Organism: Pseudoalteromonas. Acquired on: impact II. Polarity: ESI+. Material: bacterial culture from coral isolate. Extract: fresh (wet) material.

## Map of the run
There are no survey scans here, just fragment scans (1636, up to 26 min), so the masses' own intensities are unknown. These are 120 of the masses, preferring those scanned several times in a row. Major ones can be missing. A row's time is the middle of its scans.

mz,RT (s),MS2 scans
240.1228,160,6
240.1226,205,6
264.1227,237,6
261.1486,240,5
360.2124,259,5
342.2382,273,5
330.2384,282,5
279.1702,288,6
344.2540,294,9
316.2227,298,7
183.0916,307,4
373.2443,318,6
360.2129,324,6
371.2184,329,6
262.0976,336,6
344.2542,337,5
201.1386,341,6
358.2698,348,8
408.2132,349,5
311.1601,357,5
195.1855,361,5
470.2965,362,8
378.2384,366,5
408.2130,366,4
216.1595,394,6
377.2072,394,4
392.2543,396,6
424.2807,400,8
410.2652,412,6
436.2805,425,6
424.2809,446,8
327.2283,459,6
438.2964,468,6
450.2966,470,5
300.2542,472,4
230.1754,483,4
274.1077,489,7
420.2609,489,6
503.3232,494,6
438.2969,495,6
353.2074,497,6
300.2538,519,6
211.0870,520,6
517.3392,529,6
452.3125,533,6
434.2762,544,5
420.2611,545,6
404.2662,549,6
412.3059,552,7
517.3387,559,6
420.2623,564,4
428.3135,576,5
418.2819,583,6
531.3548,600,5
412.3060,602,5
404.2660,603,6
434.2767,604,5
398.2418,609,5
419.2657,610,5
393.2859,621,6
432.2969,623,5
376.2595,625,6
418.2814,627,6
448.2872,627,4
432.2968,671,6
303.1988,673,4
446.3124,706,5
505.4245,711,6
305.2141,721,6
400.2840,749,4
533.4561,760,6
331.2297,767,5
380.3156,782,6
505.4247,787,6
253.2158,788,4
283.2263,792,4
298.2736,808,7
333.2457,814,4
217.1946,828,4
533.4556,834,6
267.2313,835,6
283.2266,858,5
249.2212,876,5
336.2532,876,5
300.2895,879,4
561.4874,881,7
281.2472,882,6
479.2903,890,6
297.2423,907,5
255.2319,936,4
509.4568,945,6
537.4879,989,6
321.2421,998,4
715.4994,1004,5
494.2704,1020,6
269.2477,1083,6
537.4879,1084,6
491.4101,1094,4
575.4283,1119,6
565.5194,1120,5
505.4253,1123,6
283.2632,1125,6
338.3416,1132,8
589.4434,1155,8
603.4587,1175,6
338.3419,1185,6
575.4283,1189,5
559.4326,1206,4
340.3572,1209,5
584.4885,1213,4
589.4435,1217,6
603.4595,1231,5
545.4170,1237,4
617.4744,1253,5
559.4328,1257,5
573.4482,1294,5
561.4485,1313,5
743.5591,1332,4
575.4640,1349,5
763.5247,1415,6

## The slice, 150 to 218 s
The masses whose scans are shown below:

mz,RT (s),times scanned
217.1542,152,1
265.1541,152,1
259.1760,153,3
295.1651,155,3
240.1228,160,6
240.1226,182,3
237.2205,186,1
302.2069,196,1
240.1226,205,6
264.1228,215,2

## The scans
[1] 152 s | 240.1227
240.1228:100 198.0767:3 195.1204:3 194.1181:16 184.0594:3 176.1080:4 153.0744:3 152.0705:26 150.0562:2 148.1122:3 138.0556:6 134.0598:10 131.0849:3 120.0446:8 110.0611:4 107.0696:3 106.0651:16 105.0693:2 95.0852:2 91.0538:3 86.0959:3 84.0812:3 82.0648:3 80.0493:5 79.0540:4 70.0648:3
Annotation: Ion C12H18NO4+, likely [M+H]+ of C12H17NO4; structure open. (p = 0.93).
Peak formulas, by exact mass:
- 70.0648 C4H8N+ loss of C8H10O4
- 79.0540 C6H7+ loss of C6H11NO4
- 80.0493 C5H6N+ loss of C7H12O4
- 82.0648 C5H8N+ loss of C7H10O4
- 84.0812 C5H10N+ loss of C7H8O4
- 86.0959 C5H12N+ loss of C7H6O4
- 91.0538 C7H7+ loss of C5H11NO4
- 95.0852 C7H11+ loss of C5H7NO4
- 105.0693 C8H9+ loss of C4H9NO4
- 106.0651 C7H8N+ loss of C5H10O4
- 120.0446 C7H6NO+ loss of C5H12O3
- 131.0849 C10H11+ loss of C2H7NO4
- 134.0598 C8H8NO+ loss of C4H10O3
- 138.0556 C7H8NO2+ loss of C5H10O2
- 148.1122 C10H14N+ loss of C2H4O4
- 152.0705 C8H10NO2+ loss of C4H8O2
- 184.0594 C8H10NO4+ loss of C4H8
- 194.1181 C11H16NO2+ loss of CH2O2
- 198.0767 C9H12NO4+ loss of C3H6
- 240.1228 C12H18NO4+ (precursor)
Candidates for C12H17NO4 [M+H]+, with the chance of each:
- CC1=C(C(=O)O)C(C(C)C)C(C(=O)O)=C(C)N1 (15%)
- CCCC1C(C(=O)O)=C(C)NC(C)=C1C(=O)O (10%)
- something else (75%)

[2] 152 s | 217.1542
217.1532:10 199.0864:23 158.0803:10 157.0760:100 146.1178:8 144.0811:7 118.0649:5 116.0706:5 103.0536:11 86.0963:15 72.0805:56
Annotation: Best ion formula, uncertain: C10H21N2O3+. The call may need more than this one scan.

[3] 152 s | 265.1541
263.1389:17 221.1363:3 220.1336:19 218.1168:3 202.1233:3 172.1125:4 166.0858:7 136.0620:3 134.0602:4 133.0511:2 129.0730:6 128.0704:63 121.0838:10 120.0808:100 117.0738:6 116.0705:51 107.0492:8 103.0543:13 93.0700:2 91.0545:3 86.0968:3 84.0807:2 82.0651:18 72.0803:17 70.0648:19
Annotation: Ion C14H21N2O3+, likely [M+H]+ of C14H20N2O3; structure open. (p = 0.73). Class: Carboxylic acids and derivatives.
Peak formulas, by exact mass:
- 70.0648 C4H8N+ loss of C10H13NO3
- 72.0803 C4H10N+ loss of C10H11NO3
- 82.0651 C5H8N+ loss of C9H13NO3
- 103.0543 C8H7+ loss of C6H14N2O3
- 107.0492 C7H7O+ loss of C7H14N2O2
- 116.0705 C5H10NO2+ loss of C9H11NO
- 120.0808 C8H10N+ loss of C6H11NO3
- 128.0704 C6H10NO2+ loss of C8H11NO
- 134.0602 C8H8NO+ loss of C6H13NO2
- 166.0858 C9H12NO2+ loss of C5H9NO
- 172.1125 C12H14N+ loss of C2H7NO3
- 220.1336 C13H18NO2+ loss of CH3NO

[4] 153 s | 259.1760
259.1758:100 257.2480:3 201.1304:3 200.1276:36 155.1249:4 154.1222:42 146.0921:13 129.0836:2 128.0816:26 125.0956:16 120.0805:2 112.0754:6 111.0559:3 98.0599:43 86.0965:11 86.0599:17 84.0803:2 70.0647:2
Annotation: Ion C11H23N4O3+, likely [M+H]+ of C11H22N4O3; structure open. (p = 0.98). Class: Carboxylic acids and derivatives.
Peak formulas, by exact mass:
- 70.0647 C4H8N+ loss of C7H15N3O3
- 86.0599 C4H8NO+ loss of C7H15N3O2
- 86.0965 C5H12N+ loss of C6H11N3O3
- 98.0599 C5H8NO+ loss of C6H15N3O2
- 111.0559 C5H7N2O+ loss of C6H16N2O2
- 112.0754 C6H10NO+ loss of C5H13N3O2
- 120.0805 C8H10N+
- 125.0956 C8H13O+ loss of C3H10N4O2
- 128.0816 C5H10N3O+ loss of C6H13NO2
- 146.0921 C5H12N3O2+ loss of C6H11NO
- 154.1222 C9H16NO+ loss of C2H7N3O2
- 200.1276 C10H18NO3+ loss of CH5N3
- 259.1758 C11H23N4O3+ (precursor)
Candidates for C11H22N4O3 [M+H]+, with the chance of each:
- CC(C)CC(NC(=O)CCCN=C(N)N)C(=O)O (in silico) (20%)
- something else (80%)

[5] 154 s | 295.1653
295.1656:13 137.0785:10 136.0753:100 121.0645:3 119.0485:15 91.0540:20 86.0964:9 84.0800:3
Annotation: [M+H]+ of C15H22N2O4: H-Tyr-Leu-OH, CC(C)CC(NC(=O)C(N)Cc1ccc(O)cc1)C(=O)O, or an isomer much like it. (p = 0.95). Class: Carboxylic acids and derivatives.
Peak formulas, by exact mass:
- 86.0964 C5H12N+
- 91.0540 C7H7+
- 119.0485 C8H7O+ loss of C7H16N2O3
- 136.0753 C8H10NO+ loss of C7H13NO3
- 295.1656 C15H23N2O4+ (precursor)
Candidates for C15H22N2O4 [M+H]+, with the chance of each:
- H-Tyr-Leu-OH, CC(C)CC(NC(=O)C(N)Cc1ccc(O)cc1)C(=O)O (41%)
- H-Tyr-Ile-OH, CCC(C)C(NC(=O)C(N)Cc1ccc(O)cc1)C(=O)O (9%)
- something else (50%)

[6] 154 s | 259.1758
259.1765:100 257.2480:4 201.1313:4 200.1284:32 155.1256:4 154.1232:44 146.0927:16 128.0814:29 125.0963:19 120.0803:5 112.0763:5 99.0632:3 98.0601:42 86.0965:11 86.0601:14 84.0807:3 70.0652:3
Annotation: Ion C11H23N4O3+, likely [M+H]+ of C11H22N4O3; structure open. (p = 0.98). Class: Carboxylic acids and derivatives.
Peak formulas, by exact mass:
- 70.0652 C4H8N+ loss of C7H15N3O3
- 84.0807 C5H10N+ loss of C6H13N3O3
- 86.0601 C4H8NO+ loss of C7H15N3O2
- 86.0965 C5H12N+ loss of C6H11N3O3
- 98.0601 C5H8NO+ loss of C6H15N3O2
- 112.0763 C6H10NO+ loss of C5H13N3O2
- 120.0803 C8H10N+
- 125.0963 C8H13O+ loss of C3H10N4O2
- 128.0814 C5H10N3O+ loss of C6H13NO2
- 146.0927 C5H12N3O2+ loss of C6H11NO
- 154.1232 C9H16NO+ loss of C2H7N3O2
- 200.1284 C10H18NO3+ loss of CH5N3
- 259.1765 C11H23N4O3+ (precursor)
Candidates for C11H22N4O3 [M+H]+, with the chance of each:
- CC(C)CC(NC(=O)CCCN=C(N)N)C(=O)O (in silico) (20%)
- something else (80%)

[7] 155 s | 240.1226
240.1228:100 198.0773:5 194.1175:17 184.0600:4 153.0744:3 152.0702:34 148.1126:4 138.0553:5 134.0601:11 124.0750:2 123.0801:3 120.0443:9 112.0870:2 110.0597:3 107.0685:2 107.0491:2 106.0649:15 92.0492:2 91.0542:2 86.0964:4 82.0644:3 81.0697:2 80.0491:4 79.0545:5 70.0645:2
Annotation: Ion C12H18NO4+, likely [M+H]+ of C12H17NO4; structure open. (p = 0.93).
Peak formulas, by exact mass:
- 70.0645 C4H8N+ loss of C8H10O4
- 79.0545 C6H7+ loss of C6H11NO4
- 80.0491 C5H6N+ loss of C7H12O4
- 81.0697 C6H9+ loss of C6H9NO4
- 82.0644 C5H8N+ loss of C7H10O4
- 86.0964 C5H12N+ loss of C7H6O4
- 91.0542 C7H7+ loss of C5H11NO4
- 92.0492 C6H6N+ loss of C6H12O4
- 106.0649 C7H8N+ loss of C5H10O4
- 107.0491 C7H7O+ loss of C5H11NO3
- 110.0597 C6H8NO+ loss of C6H10O3
- 120.0443 C7H6NO+ loss of C5H12O3
- 123.0801 C8H11O+ loss of C4H7NO3
- 124.0750 C7H10NO+ loss of C5H8O3
- 134.0601 C8H8NO+ loss of C4H10O3
- 138.0553 C7H8NO2+ loss of C5H10O2
- 148.1126 C10H14N+ loss of C2H4O4
- 152.0702 C8H10NO2+ loss of C4H8O2
- 184.0600 C8H10NO4+ loss of C4H8
- 194.1175 C11H16NO2+ loss of CH2O2
- 240.1228 C12H18NO4+ (precursor)
Candidates for C12H17NO4 [M+H]+, with the chance of each:
- CC1=C(C(=O)O)C(C(C)C)C(C(=O)O)=C(C)N1 (15%)
- CCCC1C(C(=O)O)=C(C)NC(C)=C1C(=O)O (10%)
- something else (75%)

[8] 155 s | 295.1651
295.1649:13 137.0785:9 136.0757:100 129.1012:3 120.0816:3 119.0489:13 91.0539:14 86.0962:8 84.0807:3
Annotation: [M+H]+ of C15H22N2O4: H-Tyr-Leu-OH, CC(C)CC(NC(=O)C(N)Cc1ccc(O)cc1)C(=O)O, or an isomer much like it. (p = 0.95). Class: Carboxylic acids and derivatives.
Peak formulas, by exact mass:
- 86.0962 C5H12N+
- 91.0539 C7H7+
- 119.0489 C8H7O+ loss of C7H16N2O3
- 136.0757 C8H10NO+ loss of C7H13NO3
- 295.1649 C15H23N2O4+ (precursor)
Candidates for C15H22N2O4 [M+H]+, with the chance of each:
- H-Tyr-Leu-OH, CC(C)CC(NC(=O)C(N)Cc1ccc(O)cc1)C(=O)O (40%)
- H-Tyr-Ile-OH, CCC(C)C(NC(=O)C(N)Cc1ccc(O)cc1)C(=O)O (9%)
- something else (51%)

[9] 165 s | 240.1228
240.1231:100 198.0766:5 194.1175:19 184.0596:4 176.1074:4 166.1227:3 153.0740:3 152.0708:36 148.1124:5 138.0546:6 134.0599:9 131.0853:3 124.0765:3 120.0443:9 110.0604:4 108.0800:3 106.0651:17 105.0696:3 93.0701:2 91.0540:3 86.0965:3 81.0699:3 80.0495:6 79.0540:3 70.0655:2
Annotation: Ion C12H18NO4+, likely [M+H]+ of C12H17NO4; structure open. (p = 0.94).
Peak formulas, by exact mass:
- 70.0655 C4H8N+ loss of C8H10O4
- 79.0540 C6H7+ loss of C6H11NO4
- 80.0495 C5H6N+ loss of C7H12O4
- 81.0699 C6H9+ loss of C6H9NO4
- 86.0965 C5H12N+ loss of C7H6O4
- 91.0540 C7H7+ loss of C5H11NO4
- 93.0701 C7H9+ loss of C5H9NO4
- 105.0696 C8H9+ loss of C4H9NO4
- 106.0651 C7H8N+ loss of C5H10O4
- 108.0800 C7H10N+ loss of C5H8O4
- 110.0604 C6H8NO+ loss of C6H10O3
- 120.0443 C7H6NO+ loss of C5H12O3
- 124.0765 C7H10NO+ loss of C5H8O3
- 131.0853 C10H11+ loss of C2H7NO4
- 134.0599 C8H8NO+ loss of C4H10O3
- 138.0546 C7H8NO2+ loss of C5H10O2
- 148.1124 C10H14N+ loss of C2H4O4
- 152.0708 C8H10NO2+ loss of C4H8O2
- 166.1227 C10H16NO+ loss of C2H2O3
- 176.1074 C11H14NO+ loss of CH2O2 + H2O
- 184.0596 C8H10NO4+ loss of C4H8
- 194.1175 C11H16NO2+ loss of CH2O2
- 198.0766 C9H12NO4+ loss of C3H6
- 240.1231 C12H18NO4+ (precursor)
Candidates for C12H17NO4 [M+H]+, with the chance of each:
- CC1=C(C(=O)O)C(C(C)C)C(C(=O)O)=C(C)N1 (15%)
- CCCC1C(C(=O)O)=C(C)NC(C)=C1C(=O)O (10%)
- something else (75%)

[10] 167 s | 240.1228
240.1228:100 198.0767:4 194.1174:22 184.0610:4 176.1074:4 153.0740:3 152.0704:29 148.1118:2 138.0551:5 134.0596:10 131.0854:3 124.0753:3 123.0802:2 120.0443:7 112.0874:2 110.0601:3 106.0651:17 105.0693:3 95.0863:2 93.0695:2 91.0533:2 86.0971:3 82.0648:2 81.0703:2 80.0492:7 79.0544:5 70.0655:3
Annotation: Ion C12H18NO4+, likely [M+H]+ of C12H17NO4; structure open. (p = 0.94).
Peak formulas, by exact mass:
- 70.0655 C4H8N+ loss of C8H10O4
- 79.0544 C6H7+ loss of C6H11NO4
- 80.0492 C5H6N+ loss of C7H12O4
- 81.0703 C6H9+ loss of C6H9NO4
- 82.0648 C5H8N+ loss of C7H10O4
- 86.0971 C5H12N+ loss of C7H6O4
- 91.0533 C7H7+ loss of C5H11NO4
- 93.0695 C7H9+ loss of C5H9NO4
- 95.0863 C7H11+ loss of C5H7NO4
- 105.0693 C8H9+ loss of C4H9NO4
- 106.0651 C7H8N+ loss of C5H10O4
- 110.0601 C6H8NO+ loss of C6H10O3
- 120.0443 C7H6NO+ loss of C5H12O3
- 123.0802 C8H11O+ loss of C4H7NO3
- 124.0753 C7H10NO+ loss of C5H8O3
- 131.0854 C10H11+ loss of C2H7NO4
- 134.0596 C8H8NO+ loss of C4H10O3
- 138.0551 C7H8NO2+ loss of C5H10O2
- 148.1118 C10H14N+ loss of C2H4O4
- 152.0704 C8H10NO2+ loss of C4H8O2
- 176.1074 C11H14NO+ loss of CH2O2 + H2O
- 184.0610 C8H10NO4+ loss of C4H8
- 194.1174 C11H16NO2+ loss of CH2O2
- 198.0767 C9H12NO4+ loss of C3H6
- 240.1228 C12H18NO4+ (precursor)
Candidates for C12H17NO4 [M+H]+, with the chance of each:
- CC1=C(C(=O)O)C(C(C)C)C(C(=O)O)=C(C)N1 (15%)
- CCCC1C(C(=O)O)=C(C)NC(C)=C1C(=O)O (10%)
- something else (75%)

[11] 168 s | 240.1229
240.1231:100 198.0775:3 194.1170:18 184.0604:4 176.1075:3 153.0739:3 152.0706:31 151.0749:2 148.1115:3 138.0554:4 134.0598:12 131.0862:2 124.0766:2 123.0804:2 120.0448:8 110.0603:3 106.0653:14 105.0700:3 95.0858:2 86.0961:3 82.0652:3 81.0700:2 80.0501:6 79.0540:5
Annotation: Ion C12H18NO4+, likely [M+H]+ of C12H17NO4; structure open. (p = 0.94).
Peak formulas, by exact mass:
- 79.0540 C6H7+ loss of C6H11NO4
- 80.0501 C5H6N+ loss of C7H12O4
- 81.0700 C6H9+ loss of C6H9NO4
- 82.0652 C5H8N+ loss of C7H10O4
- 86.0961 C5H12N+ loss of C7H6O4
- 95.0858 C7H11+ loss of C5H7NO4
- 105.0700 C8H9+ loss of C4H9NO4
- 106.0653 C7H8N+ loss of C5H10O4
- 110.0603 C6H8NO+ loss of C6H10O3
- 120.0448 C7H6NO+ loss of C5H12O3
- 123.0804 C8H11O+ loss of C4H7NO3
- 131.0862 C10H11+ loss of C2H7NO4
- 134.0598 C8H8NO+ loss of C4H10O3
- 138.0554 C7H8NO2+ loss of C5H10O2
- 148.1115 C10H14N+ loss of C2H4O4
- 151.0749 C9H11O2+ loss of C3H7NO2
- 152.0706 C8H10NO2+ loss of C4H8O2
- 176.1075 C11H14NO+ loss of CH2O2 + H2O
- 184.0604 C8H10NO4+ loss of C4H8
- 194.1170 C11H16NO2+ loss of CH2O2
- 240.1231 C12H18NO4+ (precursor)
Candidates for C12H17NO4 [M+H]+, with the chance of each:
- CC1=C(C(=O)O)C(C(C)C)C(C(=O)O)=C(C)N1 (15%)
- CCCC1C(C(=O)O)=C(C)NC(C)=C1C(=O)O (10%)
- something else (75%)

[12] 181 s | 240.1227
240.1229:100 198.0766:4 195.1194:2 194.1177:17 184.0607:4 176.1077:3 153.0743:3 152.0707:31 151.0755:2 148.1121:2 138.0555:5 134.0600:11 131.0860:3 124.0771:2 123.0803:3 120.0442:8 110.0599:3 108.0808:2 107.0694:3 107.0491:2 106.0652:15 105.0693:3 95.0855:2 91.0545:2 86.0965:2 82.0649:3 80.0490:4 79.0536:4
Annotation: Ion C12H18NO4+, likely [M+H]+ of C12H17NO4; structure open. (p = 0.93).
Peak formulas, by exact mass:
- 79.0536 C6H7+ loss of C6H11NO4
- 80.0490 C5H6N+ loss of C7H12O4
- 82.0649 C5H8N+ loss of C7H10O4
- 86.0965 C5H12N+ loss of C7H6O4
- 91.0545 C7H7+ loss of C5H11NO4
- 95.0855 C7H11+ loss of C5H7NO4
- 105.0693 C8H9+ loss of C4H9NO4
- 106.0652 C7H8N+ loss of C5H10O4
- 107.0491 C7H7O+ loss of C5H11NO3
- 108.0808 C7H10N+ loss of C5H8O4
- 110.0599 C6H8NO+ loss of C6H10O3
- 120.0442 C7H6NO+ loss of C5H12O3
- 123.0803 C8H11O+ loss of C4H7NO3
- 131.0860 C10H11+ loss of C2H7NO4
- 134.0600 C8H8NO+ loss of C4H10O3
- 138.0555 C7H8NO2+ loss of C5H10O2
- 148.1121 C10H14N+ loss of C2H4O4
- 151.0755 C9H11O2+ loss of C3H7NO2
- 152.0707 C8H10NO2+ loss of C4H8O2
- 176.1077 C11H14NO+ loss of CH2O2 + H2O
- 184.0607 C8H10NO4+ loss of C4H8
- 194.1177 C11H16NO2+ loss of CH2O2
- 198.0766 C9H12NO4+ loss of C3H6
- 240.1229 C12H18NO4+ (precursor)
Candidates for C12H17NO4 [M+H]+, with the chance of each:
- CC1=C(C(=O)O)C(C(C)C)C(C(=O)O)=C(C)N1 (15%)
- CCCC1C(C(=O)O)=C(C)NC(C)=C1C(=O)O (10%)
- something else (75%)

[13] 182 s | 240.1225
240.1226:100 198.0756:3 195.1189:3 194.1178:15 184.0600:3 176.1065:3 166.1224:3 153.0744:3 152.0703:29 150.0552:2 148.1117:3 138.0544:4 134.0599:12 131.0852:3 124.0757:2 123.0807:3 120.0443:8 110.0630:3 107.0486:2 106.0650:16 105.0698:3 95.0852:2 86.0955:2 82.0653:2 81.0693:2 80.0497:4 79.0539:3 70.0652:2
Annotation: Ion C12H18NO4+, likely [M+H]+ of C12H17NO4; structure open. (p = 0.93).
Peak formulas, by exact mass:
- 70.0652 C4H8N+ loss of C8H10O4
- 79.0539 C6H7+ loss of C6H11NO4
- 80.0497 C5H6N+ loss of C7H12O4
- 81.0693 C6H9+ loss of C6H9NO4
- 82.0653 C5H8N+ loss of C7H10O4
- 86.0955 C5H12N+ loss of C7H6O4
- 95.0852 C7H11+ loss of C5H7NO4
- 105.0698 C8H9+ loss of C4H9NO4
- 106.0650 C7H8N+ loss of C5H10O4
- 107.0486 C7H7O+ loss of C5H11NO3
- 120.0443 C7H6NO+ loss of C5H12O3
- 123.0807 C8H11O+ loss of C4H7NO3
- 124.0757 C7H10NO+ loss of C5H8O3
- 131.0852 C10H11+ loss of C2H7NO4
- 134.0599 C8H8NO+ loss of C4H10O3
- 138.0544 C7H8NO2+ loss of C5H10O2
- 148.1117 C10H14N+ loss of C2H4O4
- 150.0552 C8H8NO2+ loss of C4H10O2
- 152.0703 C8H10NO2+ loss of C4H8O2
- 166.1224 C10H16NO+ loss of C2H2O3
- 176.1065 C11H14NO+ loss of CH2O2 + H2O
- 184.0600 C8H10NO4+ loss of C4H8
- 194.1178 C11H16NO2+ loss of CH2O2
- 198.0756 C9H12NO4+ loss of C3H6
- 240.1226 C12H18NO4+ (precursor)
Candidates for C12H17NO4 [M+H]+, with the chance of each:
- CC1=C(C(=O)O)C(C(C)C)C(C(=O)O)=C(C)N1 (15%)
- CCCC1C(C(=O)O)=C(C)NC(C)=C1C(=O)O (10%)
- something else (75%)

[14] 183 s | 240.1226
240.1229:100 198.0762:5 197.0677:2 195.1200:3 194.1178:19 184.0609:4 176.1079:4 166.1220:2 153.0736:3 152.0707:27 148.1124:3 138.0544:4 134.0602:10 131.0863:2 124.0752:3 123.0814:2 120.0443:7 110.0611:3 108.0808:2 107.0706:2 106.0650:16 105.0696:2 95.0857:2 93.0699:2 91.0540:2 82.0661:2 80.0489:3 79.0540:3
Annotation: Ion C12H18NO4+, likely [M+H]+ of C12H17NO4; structure open. (p = 0.93).
Peak formulas, by exact mass:
- 79.0540 C6H7+ loss of C6H11NO4
- 80.0489 C5H6N+ loss of C7H12O4
- 91.0540 C7H7+ loss of C5H11NO4
- 93.0699 C7H9+ loss of C5H9NO4
- 95.0857 C7H11+ loss of C5H7NO4
- 105.0696 C8H9+ loss of C4H9NO4
- 106.0650 C7H8N+ loss of C5H10O4
- 108.0808 C7H10N+ loss of C5H8O4
- 120.0443 C7H6NO+ loss of C5H12O3
- 124.0752 C7H10NO+ loss of C5H8O3
- 131.0863 C10H11+ loss of C2H7NO4
- 134.0602 C8H8NO+ loss of C4H10O3
- 138.0544 C7H8NO2+ loss of C5H10O2
- 148.1124 C10H14N+ loss of C2H4O4
- 152.0707 C8H10NO2+ loss of C4H8O2
- 166.1220 C10H16NO+ loss of C2H2O3
- 184.0609 C8H10NO4+ loss of C4H8
- 194.1178 C11H16NO2+ loss of CH2O2
- 198.0762 C9H12NO4+ loss of C3H6
- 240.1229 C12H18NO4+ (precursor)
Candidates for C12H17NO4 [M+H]+, with the chance of each:
- CC1=C(C(=O)O)C(C(C)C)C(C(=O)O)=C(C)N1 (15%)
- CCCC1C(C(=O)O)=C(C)NC(C)=C1C(=O)O (10%)
- something else (75%)

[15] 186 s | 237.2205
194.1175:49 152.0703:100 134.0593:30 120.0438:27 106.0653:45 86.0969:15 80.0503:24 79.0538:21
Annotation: Fragments with one fitting formula: 79.0538 C6H7+. Formula: undetermined. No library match.

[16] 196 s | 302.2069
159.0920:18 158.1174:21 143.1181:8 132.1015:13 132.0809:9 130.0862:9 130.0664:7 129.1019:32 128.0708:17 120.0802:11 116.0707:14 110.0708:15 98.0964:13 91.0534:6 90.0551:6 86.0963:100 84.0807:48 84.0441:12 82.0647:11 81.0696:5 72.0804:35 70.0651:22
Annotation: Best ion formula, uncertain: C14H28N3O4+. The call may need more than this one scan. (p = 0.82).
Peak formulas, by exact mass:
- 70.0651 C4H8N+
- 72.0804 C4H10N+
- 81.0696 C6H9+
- 82.0647 C5H8N+
- 84.0441 C4H6NO+
- 84.0807 C5H10N+
- 86.0963 C5H12N+
- 90.0551 C3H8NO2+
- 91.0534 C7H7+
- 98.0964 C6H12N+
- 110.0708 C5H8N3+ loss of C9H20O4
- 116.0707 C5H10NO2+ loss of C9H18N2O2
- 120.0802 C8H10N+
- 128.0708 C6H10NO2+ loss of C8H18N2O2
- 129.1019 C6H13N2O+ loss of C8H15NO3
- 130.0862 C6H12NO2+ loss of C8H16N2O2
- 132.0809 C9H10N+
- 132.1015 C6H14NO2+ loss of C8H14N2O2
- 143.1181 C7H15N2O+ loss of C7H13NO3
- 158.1174 C8H16NO2+ loss of C6H12N2O2
- 159.0920 C10H11N2+

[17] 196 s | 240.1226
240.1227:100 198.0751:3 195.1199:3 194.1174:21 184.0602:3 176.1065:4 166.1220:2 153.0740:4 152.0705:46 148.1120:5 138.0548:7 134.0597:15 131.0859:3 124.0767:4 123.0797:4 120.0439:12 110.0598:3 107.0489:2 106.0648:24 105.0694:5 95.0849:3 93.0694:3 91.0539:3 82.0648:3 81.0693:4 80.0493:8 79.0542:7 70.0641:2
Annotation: Ion C12H18NO4+, likely [M+H]+ of C12H17NO4; structure open. (p = 0.93).
Peak formulas, by exact mass:
- 70.0641 C4H8N+ loss of C8H10O4
- 79.0542 C6H7+ loss of C6H11NO4
- 80.0493 C5H6N+ loss of C7H12O4
- 81.0693 C6H9+ loss of C6H9NO4
- 82.0648 C5H8N+ loss of C7H10O4
- 91.0539 C7H7+ loss of C5H11NO4
- 93.0694 C7H9+ loss of C5H9NO4
- 95.0849 C7H11+ loss of C5H7NO4
- 105.0694 C8H9+ loss of C4H9NO4
- 106.0648 C7H8N+ loss of C5H10O4
- 107.0489 C7H7O+ loss of C5H11NO3
- 110.0598 C6H8NO+ loss of C6H10O3
- 120.0439 C7H6NO+ loss of C5H12O3
- 123.0797 C8H11O+ loss of C4H7NO3
- 131.0859 C10H11+ loss of C2H7NO4
- 134.0597 C8H8NO+ loss of C4H10O3
- 138.0548 C7H8NO2+ loss of C5H10O2
- 148.1120 C10H14N+ loss of C2H4O4
- 152.0705 C8H10NO2+ loss of C4H8O2
- 166.1220 C10H16NO+ loss of C2H2O3
- 176.1065 C11H14NO+ loss of CH2O2 + H2O
- 184.0602 C8H10NO4+ loss of C4H8
- 194.1174 C11H16NO2+ loss of CH2O2
- 198.0751 C9H12NO4+ loss of C3H6
- 240.1227 C12H18NO4+ (precursor)
Candidates for C12H17NO4 [M+H]+, with the chance of each:
- CC1=C(C(=O)O)C(C(C)C)C(C(=O)O)=C(C)N1 (15%)
- CCCC1C(C(=O)O)=C(C)NC(C)=C1C(=O)O (10%)
- something else (75%)

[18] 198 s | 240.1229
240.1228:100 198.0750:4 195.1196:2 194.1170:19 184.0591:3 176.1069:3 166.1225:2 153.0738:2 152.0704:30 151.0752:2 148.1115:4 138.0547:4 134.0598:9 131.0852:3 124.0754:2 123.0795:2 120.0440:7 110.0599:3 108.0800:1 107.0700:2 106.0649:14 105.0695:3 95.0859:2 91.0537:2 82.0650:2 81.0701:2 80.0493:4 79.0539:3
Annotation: Ion C12H18NO4+, likely [M+H]+ of C12H17NO4; structure open. (p = 0.93).
Peak formulas, by exact mass:
- 79.0539 C6H7+ loss of C6H11NO4
- 80.0493 C5H6N+ loss of C7H12O4
- 81.0701 C6H9+ loss of C6H9NO4
- 82.0650 C5H8N+ loss of C7H10O4
- 91.0537 C7H7+ loss of C5H11NO4
- 95.0859 C7H11+ loss of C5H7NO4
- 105.0695 C8H9+ loss of C4H9NO4
- 106.0649 C7H8N+ loss of C5H10O4
- 108.0800 C7H10N+ loss of C5H8O4
- 110.0599 C6H8NO+ loss of C6H10O3
- 120.0440 C7H6NO+ loss of C5H12O3
- 123.0795 C8H11O+ loss of C4H7NO3
- 124.0754 C7H10NO+ loss of C5H8O3
- 131.0852 C10H11+ loss of C2H7NO4
- 134.0598 C8H8NO+ loss of C4H10O3
- 138.0547 C7H8NO2+ loss of C5H10O2
- 148.1115 C10H14N+ loss of C2H4O4
- 151.0752 C9H11O2+ loss of C3H7NO2
- 152.0704 C8H10NO2+ loss of C4H8O2
- 166.1225 C10H16NO+ loss of C2H2O3
- 176.1069 C11H14NO+ loss of CH2O2 + H2O
- 194.1170 C11H16NO2+ loss of CH2O2
- 198.0750 C9H12NO4+ loss of C3H6
- 240.1228 C12H18NO4+ (precursor)
Candidates for C12H17NO4 [M+H]+, with the chance of each:
- CC1=C(C(=O)O)C(C(C)C)C(C(=O)O)=C(C)N1 (15%)
- CCCC1C(C(=O)O)=C(C)NC(C)=C1C(=O)O (10%)
- something else (75%)

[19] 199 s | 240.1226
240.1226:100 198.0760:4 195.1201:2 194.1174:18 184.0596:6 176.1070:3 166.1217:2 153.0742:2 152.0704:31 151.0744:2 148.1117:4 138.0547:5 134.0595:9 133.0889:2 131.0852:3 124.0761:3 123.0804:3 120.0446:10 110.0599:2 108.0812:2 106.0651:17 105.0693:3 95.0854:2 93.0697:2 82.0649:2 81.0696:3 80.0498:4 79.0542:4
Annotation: Ion C12H18NO4+, likely [M+H]+ of C12H17NO4; structure open. (p = 0.92).
Peak formulas, by exact mass:
- 79.0542 C6H7+ loss of C6H11NO4
- 80.0498 C5H6N+ loss of C7H12O4
- 81.0696 C6H9+ loss of C6H9NO4
- 82.0649 C5H8N+ loss of C7H10O4
- 93.0697 C7H9+ loss of C5H9NO4
- 95.0854 C7H11+ loss of C5H7NO4
- 105.0693 C8H9+ loss of C4H9NO4
- 106.0651 C7H8N+ loss of C5H10O4
- 108.0812 C7H10N+ loss of C5H8O4
- 110.0599 C6H8NO+ loss of C6H10O3
- 120.0446 C7H6NO+ loss of C5H12O3
- 123.0804 C8H11O+ loss of C4H7NO3
- 124.0761 C7H10NO+ loss of C5H8O3
- 131.0852 C10H11+ loss of C2H7NO4
- 134.0595 C8H8NO+ loss of C4H10O3
- 138.0547 C7H8NO2+ loss of C5H10O2
- 148.1117 C10H14N+ loss of C2H4O4
- 151.0744 C9H11O2+ loss of C3H7NO2
- 152.0704 C8H10NO2+ loss of C4H8O2
- 166.1217 C10H16NO+ loss of C2H2O3
- 176.1070 C11H14NO+ loss of CH2O2 + H2O
- 184.0596 C8H10NO4+ loss of C4H8
- 194.1174 C11H16NO2+ loss of CH2O2
- 198.0760 C9H12NO4+ loss of C3H6
- 240.1226 C12H18NO4+ (precursor)
Candidates for C12H17NO4 [M+H]+, with the chance of each:
- CC1=C(C(=O)O)C(C(C)C)C(C(=O)O)=C(C)N1 (15%)
- CCCC1C(C(=O)O)=C(C)NC(C)=C1C(=O)O (10%)
- something else (75%)

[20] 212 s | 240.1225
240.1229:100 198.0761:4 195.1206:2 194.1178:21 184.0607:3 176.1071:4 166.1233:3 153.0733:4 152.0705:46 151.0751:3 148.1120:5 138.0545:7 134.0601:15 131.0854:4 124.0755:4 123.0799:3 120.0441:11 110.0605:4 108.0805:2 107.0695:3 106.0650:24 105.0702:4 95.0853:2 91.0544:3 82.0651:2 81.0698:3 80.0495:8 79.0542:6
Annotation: Ion C12H18NO4+, likely [M+H]+ of C12H17NO4; structure open. (p = 0.93).
Peak formulas, by exact mass:
- 79.0542 C6H7+ loss of C6H11NO4
- 80.0495 C5H6N+ loss of C7H12O4
- 81.0698 C6H9+ loss of C6H9NO4
- 82.0651 C5H8N+ loss of C7H10O4
- 91.0544 C7H7+ loss of C5H11NO4
- 95.0853 C7H11+ loss of C5H7NO4
- 105.0702 C8H9+ loss of C4H9NO4
- 106.0650 C7H8N+ loss of C5H10O4
- 108.0805 C7H10N+ loss of C5H8O4
- 110.0605 C6H8NO+ loss of C6H10O3
- 120.0441 C7H6NO+ loss of C5H12O3
- 123.0799 C8H11O+ loss of C4H7NO3
- 124.0755 C7H10NO+ loss of C5H8O3
- 131.0854 C10H11+ loss of C2H7NO4
- 134.0601 C8H8NO+ loss of C4H10O3
- 138.0545 C7H8NO2+ loss of C5H10O2
- 148.1120 C10H14N+ loss of C2H4O4
- 151.0751 C9H11O2+ loss of C3H7NO2
- 152.0705 C8H10NO2+ loss of C4H8O2
- 166.1233 C10H16NO+ loss of C2H2O3
- 176.1071 C11H14NO+ loss of CH2O2 + H2O
- 184.0607 C8H10NO4+ loss of C4H8
- 194.1178 C11H16NO2+ loss of CH2O2
- 198.0761 C9H12NO4+ loss of C3H6
- 240.1229 C12H18NO4+ (precursor)
Candidates for C12H17NO4 [M+H]+, with the chance of each:
- CC1=C(C(=O)O)C(C(C)C)C(C(=O)O)=C(C)N1 (15%)
- CCCC1C(C(=O)O)=C(C)NC(C)=C1C(=O)O (10%)
- something else (75%)

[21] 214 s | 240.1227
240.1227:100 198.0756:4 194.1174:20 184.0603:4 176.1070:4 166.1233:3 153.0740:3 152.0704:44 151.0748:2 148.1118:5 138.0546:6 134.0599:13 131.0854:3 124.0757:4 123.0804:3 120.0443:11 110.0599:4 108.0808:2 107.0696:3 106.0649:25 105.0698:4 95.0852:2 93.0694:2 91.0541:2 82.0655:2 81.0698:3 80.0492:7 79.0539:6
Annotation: Ion C12H18NO4+, likely [M+H]+ of C12H17NO4; structure open. (p = 0.93).
Peak formulas, by exact mass:
- 79.0539 C6H7+ loss of C6H11NO4
- 80.0492 C5H6N+ loss of C7H12O4
- 81.0698 C6H9+ loss of C6H9NO4
- 82.0655 C5H8N+ loss of C7H10O4
- 91.0541 C7H7+ loss of C5H11NO4
- 93.0694 C7H9+ loss of C5H9NO4
- 95.0852 C7H11+ loss of C5H7NO4
- 105.0698 C8H9+ loss of C4H9NO4
- 106.0649 C7H8N+ loss of C5H10O4
- 108.0808 C7H10N+ loss of C5H8O4
- 110.0599 C6H8NO+ loss of C6H10O3
- 120.0443 C7H6NO+ loss of C5H12O3
- 123.0804 C8H11O+ loss of C4H7NO3
- 124.0757 C7H10NO+ loss of C5H8O3
- 131.0854 C10H11+ loss of C2H7NO4
- 134.0599 C8H8NO+ loss of C4H10O3
- 138.0546 C7H8NO2+ loss of C5H10O2
- 148.1118 C10H14N+ loss of C2H4O4
- 151.0748 C9H11O2+ loss of C3H7NO2
- 152.0704 C8H10NO2+ loss of C4H8O2
- 166.1233 C10H16NO+ loss of C2H2O3
- 176.1070 C11H14NO+ loss of CH2O2 + H2O
- 184.0603 C8H10NO4+ loss of C4H8
- 194.1174 C11H16NO2+ loss of CH2O2
- 198.0756 C9H12NO4+ loss of C3H6
- 240.1227 C12H18NO4+ (precursor)
Candidates for C12H17NO4 [M+H]+, with the chance of each:
- CC1=C(C(=O)O)C(C(C)C)C(C(=O)O)=C(C)N1 (15%)
- CCCC1C(C(=O)O)=C(C)NC(C)=C1C(=O)O (10%)
- something else (75%)

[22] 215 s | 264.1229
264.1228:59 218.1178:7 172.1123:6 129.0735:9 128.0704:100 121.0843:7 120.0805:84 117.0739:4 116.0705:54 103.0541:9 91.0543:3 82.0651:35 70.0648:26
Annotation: Ion C14H18NO4+, likely [M+H]+ of C14H17NO4; structure open. (p = 0.99). Class: Carboxylic acids and derivatives.
Peak formulas, by exact mass:
- 70.0648 C4H8N+ loss of C10H10O4
- 82.0651 C5H8N+ loss of C9H10O4
- 103.0541 C8H7+ loss of C6H11NO4
- 116.0705 C5H10NO2+ loss of C9H8O2
- 120.0805 C8H10N+ loss of C6H8O4
- 128.0704 C6H10NO2+ loss of C8H8O2
- 172.1123 C12H14N+ loss of C2H4O4
- 218.1178 C13H16NO2+ loss of CH2O2
- 264.1228 C14H18NO4+ (precursor)
Candidates for C14H17NO4 [M+H]+, with the chance of each:
- O=C(O)C(CN1CCCC1C(=O)O)c1ccccc1 (in silico) (9%)
- O=C(O)C1CCCN1C(Cc1ccccc1)C(=O)O (4%)
- something else (87%)

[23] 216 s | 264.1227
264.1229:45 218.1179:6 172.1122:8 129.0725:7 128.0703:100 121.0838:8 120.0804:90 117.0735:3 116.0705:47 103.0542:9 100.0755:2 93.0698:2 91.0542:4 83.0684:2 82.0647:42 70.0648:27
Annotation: Ion C14H18NO4+, likely [M+H]+ of C14H17NO4; structure open. (p = 0.99). Class: Carboxylic acids and derivatives.
Peak formulas, by exact mass:
- 70.0648 C4H8N+ loss of C10H10O4
- 82.0647 C5H8N+ loss of C9H10O4
- 91.0542 C7H7+ loss of C7H11NO4
- 103.0542 C8H7+ loss of C6H11NO4
- 116.0705 C5H10NO2+ loss of C9H8O2
- 120.0804 C8H10N+ loss of C6H8O4
- 128.0703 C6H10NO2+ loss of C8H8O2
- 172.1122 C12H14N+ loss of C2H4O4
- 218.1179 C13H16NO2+ loss of CH2O2
- 264.1229 C14H18NO4+ (precursor)
Candidates for C14H17NO4 [M+H]+, with the chance of each:
- O=C(O)C(CN1CCCC1C(=O)O)c1ccccc1 (in silico) (9%)
- O=C(O)C1CCCN1C(Cc1ccccc1)C(=O)O (4%)
- something else (87%)

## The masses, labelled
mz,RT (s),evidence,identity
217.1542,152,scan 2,tentatively C10H21N2O3+
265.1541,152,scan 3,probably C14H20N2O3 [M+H]+
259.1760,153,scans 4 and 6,probably C11H22N4O3 [M+H]+
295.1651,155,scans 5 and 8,"H-Tyr-Leu-OH or an isomer, C15H22N2O4 [M+H]+"
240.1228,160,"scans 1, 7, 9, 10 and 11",probably C12H17NO4 [M+H]+
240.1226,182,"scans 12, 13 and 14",probably C12H17NO4 [M+H]+
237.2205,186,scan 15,unlabelled
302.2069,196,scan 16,tentatively C14H28N3O4+
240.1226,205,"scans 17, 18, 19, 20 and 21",probably C12H17NO4 [M+H]+
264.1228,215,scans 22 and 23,probably C14H17NO4 [M+H]+